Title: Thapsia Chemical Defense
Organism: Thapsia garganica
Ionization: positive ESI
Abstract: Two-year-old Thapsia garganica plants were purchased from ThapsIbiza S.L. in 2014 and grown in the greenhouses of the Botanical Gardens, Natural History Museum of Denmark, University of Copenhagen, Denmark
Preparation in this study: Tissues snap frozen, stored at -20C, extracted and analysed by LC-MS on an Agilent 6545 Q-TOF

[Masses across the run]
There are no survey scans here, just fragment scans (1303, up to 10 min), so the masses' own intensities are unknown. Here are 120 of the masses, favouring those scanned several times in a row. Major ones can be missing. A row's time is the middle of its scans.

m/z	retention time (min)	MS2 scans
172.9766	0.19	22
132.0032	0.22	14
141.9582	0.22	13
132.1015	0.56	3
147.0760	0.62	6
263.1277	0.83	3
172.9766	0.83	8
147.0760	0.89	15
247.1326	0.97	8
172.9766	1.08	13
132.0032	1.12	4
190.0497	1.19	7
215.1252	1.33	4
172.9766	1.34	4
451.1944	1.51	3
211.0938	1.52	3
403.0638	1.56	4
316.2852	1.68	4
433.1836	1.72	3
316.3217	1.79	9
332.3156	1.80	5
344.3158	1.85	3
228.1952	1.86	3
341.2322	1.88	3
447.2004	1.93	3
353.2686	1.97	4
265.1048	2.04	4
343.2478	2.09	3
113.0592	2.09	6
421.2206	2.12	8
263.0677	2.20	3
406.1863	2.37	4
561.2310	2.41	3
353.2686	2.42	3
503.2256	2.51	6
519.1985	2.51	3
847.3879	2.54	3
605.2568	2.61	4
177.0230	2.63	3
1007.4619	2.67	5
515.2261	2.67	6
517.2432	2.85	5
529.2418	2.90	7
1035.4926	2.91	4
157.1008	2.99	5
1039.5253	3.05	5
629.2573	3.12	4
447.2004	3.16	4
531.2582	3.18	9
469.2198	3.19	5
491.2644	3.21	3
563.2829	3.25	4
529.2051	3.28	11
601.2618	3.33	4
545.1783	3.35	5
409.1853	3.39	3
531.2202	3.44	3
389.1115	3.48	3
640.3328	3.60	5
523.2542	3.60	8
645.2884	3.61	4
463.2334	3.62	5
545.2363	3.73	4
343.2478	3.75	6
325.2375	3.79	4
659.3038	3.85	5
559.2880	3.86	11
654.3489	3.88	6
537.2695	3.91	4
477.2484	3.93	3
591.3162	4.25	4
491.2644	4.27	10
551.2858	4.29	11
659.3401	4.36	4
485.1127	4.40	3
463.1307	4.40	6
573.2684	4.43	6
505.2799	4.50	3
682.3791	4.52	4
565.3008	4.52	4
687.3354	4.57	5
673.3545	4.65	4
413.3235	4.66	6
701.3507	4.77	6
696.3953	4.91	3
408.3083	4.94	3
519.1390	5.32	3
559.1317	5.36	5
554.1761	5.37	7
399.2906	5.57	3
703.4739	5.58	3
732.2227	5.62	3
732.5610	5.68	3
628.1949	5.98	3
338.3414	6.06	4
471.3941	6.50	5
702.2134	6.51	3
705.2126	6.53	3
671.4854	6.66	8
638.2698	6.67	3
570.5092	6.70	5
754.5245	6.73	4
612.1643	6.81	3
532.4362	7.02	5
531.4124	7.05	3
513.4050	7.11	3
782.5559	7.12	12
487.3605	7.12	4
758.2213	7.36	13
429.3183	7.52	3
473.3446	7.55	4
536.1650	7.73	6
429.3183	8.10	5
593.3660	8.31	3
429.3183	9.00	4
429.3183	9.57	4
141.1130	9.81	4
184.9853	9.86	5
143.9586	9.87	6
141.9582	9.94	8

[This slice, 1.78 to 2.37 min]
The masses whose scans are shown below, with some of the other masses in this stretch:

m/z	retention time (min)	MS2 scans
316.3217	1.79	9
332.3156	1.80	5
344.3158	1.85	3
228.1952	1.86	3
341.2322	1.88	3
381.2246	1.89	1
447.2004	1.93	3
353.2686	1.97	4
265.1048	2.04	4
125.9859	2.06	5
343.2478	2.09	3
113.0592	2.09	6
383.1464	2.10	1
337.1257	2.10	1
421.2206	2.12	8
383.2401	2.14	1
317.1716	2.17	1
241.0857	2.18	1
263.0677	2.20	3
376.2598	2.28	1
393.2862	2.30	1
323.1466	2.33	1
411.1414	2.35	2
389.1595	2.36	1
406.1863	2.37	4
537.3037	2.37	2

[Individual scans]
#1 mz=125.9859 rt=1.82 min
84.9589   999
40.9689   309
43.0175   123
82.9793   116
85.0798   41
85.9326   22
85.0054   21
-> Reads as inorganic or metal-containing ion. Estimated probability 0.80.

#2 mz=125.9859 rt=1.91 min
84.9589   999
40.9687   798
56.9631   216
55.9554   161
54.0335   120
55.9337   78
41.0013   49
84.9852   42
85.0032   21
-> Reads as inorganic or metal-containing ion. Estimated probability 0.80.

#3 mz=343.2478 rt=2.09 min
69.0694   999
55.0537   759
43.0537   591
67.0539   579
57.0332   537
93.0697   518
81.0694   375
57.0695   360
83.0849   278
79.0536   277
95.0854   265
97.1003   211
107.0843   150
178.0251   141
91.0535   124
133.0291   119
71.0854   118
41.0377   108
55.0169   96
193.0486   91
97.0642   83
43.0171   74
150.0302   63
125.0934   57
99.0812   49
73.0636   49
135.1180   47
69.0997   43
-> Ion C19H35O5+, likely [M+H]+ of C19H34O5; structure open. This scan alone may not settle the call. Estimated probability 0.83.
Peak assignments:
41.0377 C3H5+
43.0171 C2H3O+
43.0537 C3H7+
55.0169 C3H3O+
55.0537 C4H7+
57.0332 C3H5O+
57.0695 C4H9+
67.0539 C5H7+
69.0694 C5H9+
71.0854 C5H11+
73.0636 C4H9O+
79.0536 C6H7+
81.0694 C6H9+
83.0849 C6H11+
91.0535 C7H7+
93.0697 C7H9+
95.0854 C7H11+
97.0642 C6H9O+
97.1003 C7H13+
99.0812 C6H11O+
107.0843 C8H11+
133.0291 C8H5O2+

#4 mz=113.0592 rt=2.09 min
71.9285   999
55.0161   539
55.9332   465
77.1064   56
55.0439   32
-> Tentative composition C6H9O2+. This scan alone may not settle the call. Some main peaks are unassigned, so the spectrum may be mixed.

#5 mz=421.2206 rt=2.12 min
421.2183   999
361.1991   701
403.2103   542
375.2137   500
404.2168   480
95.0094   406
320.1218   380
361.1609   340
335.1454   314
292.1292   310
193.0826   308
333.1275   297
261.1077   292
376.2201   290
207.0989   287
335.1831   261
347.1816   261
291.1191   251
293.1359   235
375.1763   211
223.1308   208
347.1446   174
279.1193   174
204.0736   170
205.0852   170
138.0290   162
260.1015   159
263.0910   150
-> Tentative composition C23H33O7+.

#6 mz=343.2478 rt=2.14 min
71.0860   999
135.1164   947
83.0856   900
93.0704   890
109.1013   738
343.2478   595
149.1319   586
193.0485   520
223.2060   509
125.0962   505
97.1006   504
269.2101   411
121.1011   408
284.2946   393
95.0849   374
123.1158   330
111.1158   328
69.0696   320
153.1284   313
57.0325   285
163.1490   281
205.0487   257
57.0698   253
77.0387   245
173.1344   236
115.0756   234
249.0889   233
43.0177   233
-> Ion C19H35O5+, likely [M+H]+ of C19H34O5; structure open. This scan alone may not settle the call. Estimated probability 0.83.
Peak assignments:
43.0177 C2H3O+
57.0325 C3H5O+
57.0698 C4H9+
69.0696 C5H9+
71.0860 C5H11+
77.0387 C6H5+
83.0856 C6H11+
93.0704 C7H9+
95.0849 C7H11+
97.1006 C7H13+
109.1013 C8H13+
111.1158 C8H15+
115.0756 C6H11O2+
121.1011 C9H13+
123.1158 C9H15+
125.0962 C8H13O+
135.1164 C10H15+
149.1319 C11H17+
223.2060 C15H27O+
269.2101 C16H29O3+ (loss of C3H6O2)
343.2478 C19H35O5+ precursor

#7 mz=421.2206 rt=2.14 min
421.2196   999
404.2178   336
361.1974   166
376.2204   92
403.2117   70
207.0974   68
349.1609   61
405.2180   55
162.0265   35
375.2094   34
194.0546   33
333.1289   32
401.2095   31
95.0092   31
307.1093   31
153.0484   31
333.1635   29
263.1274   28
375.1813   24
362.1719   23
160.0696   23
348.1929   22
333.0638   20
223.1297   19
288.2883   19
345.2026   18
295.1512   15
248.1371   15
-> Candidate ion formulas, none certain: C22H28F3N4O+, score 0.84. The first would be C22H27F3N4O as [M+H]+. If C22H28F3N4O+: assigned ions: 403.2117 C22H26F3N4+, 376.2204 C21H28F2N3O+, 362.1719 C21H23F3NO+, 349.1609 C18H20F3N4+, 348.1929 C21H25F3N+, 333.1289 C17H16F3N4+, 248.1371 C11H17F3N3+, 162.0265 C5H3F3N3+, 160.0696 C3H9F3N3O+, 95.0092 C3H2F3+. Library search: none.

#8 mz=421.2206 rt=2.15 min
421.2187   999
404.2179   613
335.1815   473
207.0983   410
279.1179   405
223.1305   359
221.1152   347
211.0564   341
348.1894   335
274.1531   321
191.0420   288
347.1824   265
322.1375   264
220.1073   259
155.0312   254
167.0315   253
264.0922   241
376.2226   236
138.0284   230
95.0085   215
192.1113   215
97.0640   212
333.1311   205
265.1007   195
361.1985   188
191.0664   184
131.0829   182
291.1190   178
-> Losses from the precursor: C2H4O2 to 361.1985. Low-mass fragments fit 138.0284 C5H4N3O2+. Formula: undetermined. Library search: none.

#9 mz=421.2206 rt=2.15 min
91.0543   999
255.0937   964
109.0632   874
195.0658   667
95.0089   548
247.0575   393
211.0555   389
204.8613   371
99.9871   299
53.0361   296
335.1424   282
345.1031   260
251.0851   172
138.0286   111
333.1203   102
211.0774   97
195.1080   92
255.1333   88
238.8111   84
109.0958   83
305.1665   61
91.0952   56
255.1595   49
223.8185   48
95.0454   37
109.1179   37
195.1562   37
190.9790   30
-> Low-mass fragments fit 138.0286 C5H4N3O2+, 91.0543 C7H7+. Commonly read as 91.0543 (benzyl or tropylium), though other structures fit. Formula: undetermined. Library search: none.

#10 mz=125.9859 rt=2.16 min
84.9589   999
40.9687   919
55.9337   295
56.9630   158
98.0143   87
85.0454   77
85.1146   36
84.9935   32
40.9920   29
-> Reads as inorganic or metal-containing ion. Estimated probability 0.80.

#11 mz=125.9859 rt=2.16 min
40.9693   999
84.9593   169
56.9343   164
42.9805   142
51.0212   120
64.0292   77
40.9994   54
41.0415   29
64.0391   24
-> Reads as inorganic or metal-containing ion. This scan alone may not settle the call. Estimated probability 0.76.

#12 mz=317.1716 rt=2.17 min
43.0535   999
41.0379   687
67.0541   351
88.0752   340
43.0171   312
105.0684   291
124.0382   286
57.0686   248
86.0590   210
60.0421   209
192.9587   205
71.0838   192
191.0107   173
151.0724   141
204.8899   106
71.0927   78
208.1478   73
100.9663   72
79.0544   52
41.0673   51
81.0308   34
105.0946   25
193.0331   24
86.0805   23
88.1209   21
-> Low-mass fragments fit 88.0752 C4H10NO+, 86.0590 C4H8NO+, 79.0544 C6H7+, 67.0541 C5H7+, 57.0686 C4H9+, 43.0535 C3H7+, 43.0171 C2H3O+, 41.0379 C3H5+. Formula: undetermined. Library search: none.

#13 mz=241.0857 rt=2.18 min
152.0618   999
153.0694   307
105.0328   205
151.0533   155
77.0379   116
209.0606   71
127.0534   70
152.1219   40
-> Putatively Methyl 2-benzoylbenzoate (C15H12O3, [M+H]+): COC(=O)c1ccccc1C(=O)c1ccccc1.
Peak assignments:
77.0379 C6H5+ phenyl
105.0328 C7H5O+ benzoyl
127.0534 C10H7+
151.0533 C12H7+ (loss of C3H6O3)
152.0618 C12H8+•
153.0694 C12H9+ (loss of C3H4O3)
209.0606 C14H9O2+ (loss of CH4O)

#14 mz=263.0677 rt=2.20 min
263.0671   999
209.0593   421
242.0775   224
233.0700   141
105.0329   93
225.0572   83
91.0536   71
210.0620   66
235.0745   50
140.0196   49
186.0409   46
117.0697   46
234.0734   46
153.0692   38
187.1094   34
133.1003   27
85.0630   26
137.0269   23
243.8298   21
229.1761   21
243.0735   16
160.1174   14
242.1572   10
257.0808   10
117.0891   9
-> Elutes with scan 13, and the two masses fit one molecule, C15H12O3, as [M+H]+ there and [M+Na]+ here. That would make the ion C15H12NaO3+.

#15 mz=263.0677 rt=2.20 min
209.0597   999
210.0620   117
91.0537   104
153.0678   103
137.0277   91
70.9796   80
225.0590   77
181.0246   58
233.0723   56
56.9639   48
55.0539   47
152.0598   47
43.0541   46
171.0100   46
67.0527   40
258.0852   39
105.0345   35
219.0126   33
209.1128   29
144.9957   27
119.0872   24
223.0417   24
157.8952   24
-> Appears at about the same time as scan 13, and together they fit one molecule, C15H12O3, as [M+H]+ there and [M+Na]+ here. That would make the ion C15H12NaO3+.
Peak assignments:
43.0541 C3H7+
55.0539 C4H7+
91.0537 C7H7+
181.0246 C10H6NaO2+ (loss of C5H6O)
209.0597 C14H9O2+ (loss of CH3NaO)
Chance of each structure for C15H12O3 [M+Na]+:
Methyl 2-benzoylbenzoate, COC(=O)c1ccccc1C(=O)c1ccccc1, p=24%
3-methoxy-3-phenyl-2-benzofuran-1-one, COC1(c2ccccc2)OC(=O)c2ccccc21, p=4%
other, p=72%

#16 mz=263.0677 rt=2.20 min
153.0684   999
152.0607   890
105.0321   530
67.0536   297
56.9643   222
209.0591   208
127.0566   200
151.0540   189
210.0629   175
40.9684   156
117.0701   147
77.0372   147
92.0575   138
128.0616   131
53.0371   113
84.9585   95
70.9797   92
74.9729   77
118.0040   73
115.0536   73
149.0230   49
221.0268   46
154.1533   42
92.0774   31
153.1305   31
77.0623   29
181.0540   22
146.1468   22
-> Comes out with scan 13, and together they fit one molecule, C15H12O3, as [M+H]+ there and [M+Na]+ here. [M+Na]+ of C15H12O3; best candidate, uncertain: Methyl 2-benzoylbenzoate, COC(=O)c1ccccc1C(=O)c1ccccc1. Estimated probability 0.57.
Peak assignments:
67.0536 C5H7+
77.0372 C6H5+
105.0321 C7H5O+
115.0536 C9H7+
117.0701 C9H9+
128.0616 C10H8+•
149.0230 C8H5O3+
151.0540 C12H7+
152.0607 C12H8+•
153.0684 C12H9+
209.0591 C14H9O2+ (loss of CH3NaO)
Chance of each structure for C15H12O3 [M+Na]+:
Methyl 2-benzoylbenzoate, COC(=O)c1ccccc1C(=O)c1ccccc1, p=57%
other, p=43%

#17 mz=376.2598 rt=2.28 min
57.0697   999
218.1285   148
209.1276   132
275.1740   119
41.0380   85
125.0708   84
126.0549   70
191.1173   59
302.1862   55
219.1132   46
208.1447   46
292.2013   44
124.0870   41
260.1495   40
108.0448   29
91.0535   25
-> Likely CC(C)(C)C(=O)Nc1cc(NC(=O)C(C)(C)C)cc(NC(=O)C(C)(C)C)c1 (C21H33N3O3, [M+H]+). Estimated probability 0.73.
Peak assignments:
41.0380 C3H5+
57.0697 C4H9+
124.0870 C6H10N3+
125.0708 C6H9N2O+
126.0549 C6H8NO2+
191.1173 C11H15N2O+
208.1447 C11H18N3O+
209.1276 C11H17N2O2+
218.1285 C12H16N3O+
219.1132 C12H15N2O2+
275.1740 C16H23N2O2+
292.2013 C16H26N3O2+ (loss of C5H8O)
302.1862 C17H24N3O2+ (loss of C4H10O)
Chance of each structure for C21H33N3O3 [M+H]+:
CC(C)(C)C(=O)Nc1cc(NC(=O)C(C)(C)C)cc(NC(=O)C(C)(C)C)c1, p=73%
other, p=27%

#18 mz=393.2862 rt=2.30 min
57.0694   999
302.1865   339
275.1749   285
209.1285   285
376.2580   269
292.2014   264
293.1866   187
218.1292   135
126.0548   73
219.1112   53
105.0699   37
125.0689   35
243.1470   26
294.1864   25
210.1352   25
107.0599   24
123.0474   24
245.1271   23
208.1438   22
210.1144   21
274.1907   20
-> Elutes with scan 17, and the two masses fit one molecule, C21H33N3O3, as [M+H]+ there and [M+NH4]+ here. Likely CC(C)(C)C(=O)Nc1cc(NC(=O)C(C)(C)C)cc(NC(=O)C(C)(C)C)c1 (C21H33N3O3, [M+NH4]+). Estimated probability 0.71.
Peak assignments:
57.0694 C4H9+
126.0548 C6H8NO2+
209.1285 C11H17N2O2+
218.1292 C12H16N3O+
219.1112 C12H15N2O2+
275.1749 C16H23N2O2+
292.2014 C16H26N3O2+
293.1866 C16H25N2O3+
302.1865 C19H26O3+•
376.2580 C21H34N3O3+ (loss of NH3)
Chance of each structure for C21H33N3O3 [M+NH4]+:
CC(C)(C)C(=O)Nc1cc(NC(=O)C(C)(C)C)cc(NC(=O)C(C)(C)C)c1, p=71%
CC(C)(C)C(=O)Nc1cccc(NC(=O)C(C)(C)C)c1NC(=O)C(C)(C)C, p=4%
other, p=25%

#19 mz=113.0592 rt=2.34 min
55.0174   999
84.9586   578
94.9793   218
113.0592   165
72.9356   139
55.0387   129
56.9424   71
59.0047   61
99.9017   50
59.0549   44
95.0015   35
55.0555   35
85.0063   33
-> Ion formula C6H9O2+; adduct and structure open. This scan alone may not settle the call.

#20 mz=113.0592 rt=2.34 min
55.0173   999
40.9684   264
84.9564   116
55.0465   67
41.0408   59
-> Tentative composition C6H9O2+. Estimated probability 0.54.
Peak assignments:
55.0173 C3H3O+ (loss of C3H6O)

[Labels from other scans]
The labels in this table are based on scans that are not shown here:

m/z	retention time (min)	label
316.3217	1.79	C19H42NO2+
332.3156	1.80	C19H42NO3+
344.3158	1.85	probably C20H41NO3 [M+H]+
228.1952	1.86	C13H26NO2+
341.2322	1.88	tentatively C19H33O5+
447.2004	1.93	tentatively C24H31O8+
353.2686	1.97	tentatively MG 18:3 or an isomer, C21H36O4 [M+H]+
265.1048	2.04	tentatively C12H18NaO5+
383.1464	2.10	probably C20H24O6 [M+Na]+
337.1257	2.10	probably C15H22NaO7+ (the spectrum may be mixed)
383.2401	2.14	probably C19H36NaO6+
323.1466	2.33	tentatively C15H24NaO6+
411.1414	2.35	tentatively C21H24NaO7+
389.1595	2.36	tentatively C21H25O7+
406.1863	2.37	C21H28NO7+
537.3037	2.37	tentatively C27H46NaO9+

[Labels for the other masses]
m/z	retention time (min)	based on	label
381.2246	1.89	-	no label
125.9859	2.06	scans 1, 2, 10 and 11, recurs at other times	probably an inorganic or metal-containing ion (perhaps background, or a peak's tail)
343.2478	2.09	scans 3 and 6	probably C19H34O5 [M+H]+
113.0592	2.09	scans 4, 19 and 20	tentatively C6H9O2+ (the spectrum may be mixed)
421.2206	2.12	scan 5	tentatively C23H33O7+
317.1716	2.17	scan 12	no label
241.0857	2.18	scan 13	putatively Methyl 2-benzoylbenzoate, C15H12O3 [M+H]+, usually a lab contaminant
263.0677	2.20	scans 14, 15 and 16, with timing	probably [M+Na]+ of the molecule that gives 241.0857 (putatively Methyl 2-benzoylbenzoate), usually a lab contaminant
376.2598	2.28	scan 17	likely CC(C)(C)C(=O)Nc1cc(NC(=O)C(C)(C)C)cc(NC(=O)C(C)(C)C)c1, C21H33N3O3 [M+H]+, usually a lab contaminant
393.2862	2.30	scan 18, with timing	probably [M+NH4]+ of the molecule that gives 376.2598 (C21H33N3O3), usually a lab contaminant

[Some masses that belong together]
- At 2.18 min, 2 masses probably come from one molecule, putatively Methyl 2-benzoylbenzoate (C15H12O3), usually a lab contaminant: 241.0857 [M+H]+ and 263.0677 [M+Na]+.
- At 2.28 min, 2 masses probably come from one molecule, likely CC(C)(C)C(=O)Nc1cc(NC(=O)C(C)(C)C)cc(NC(=O)C(C)(C)C)c1 (C21H33N3O3), usually a lab contaminant: 376.2598 [M+H]+ and 393.2862 [M+NH4]+.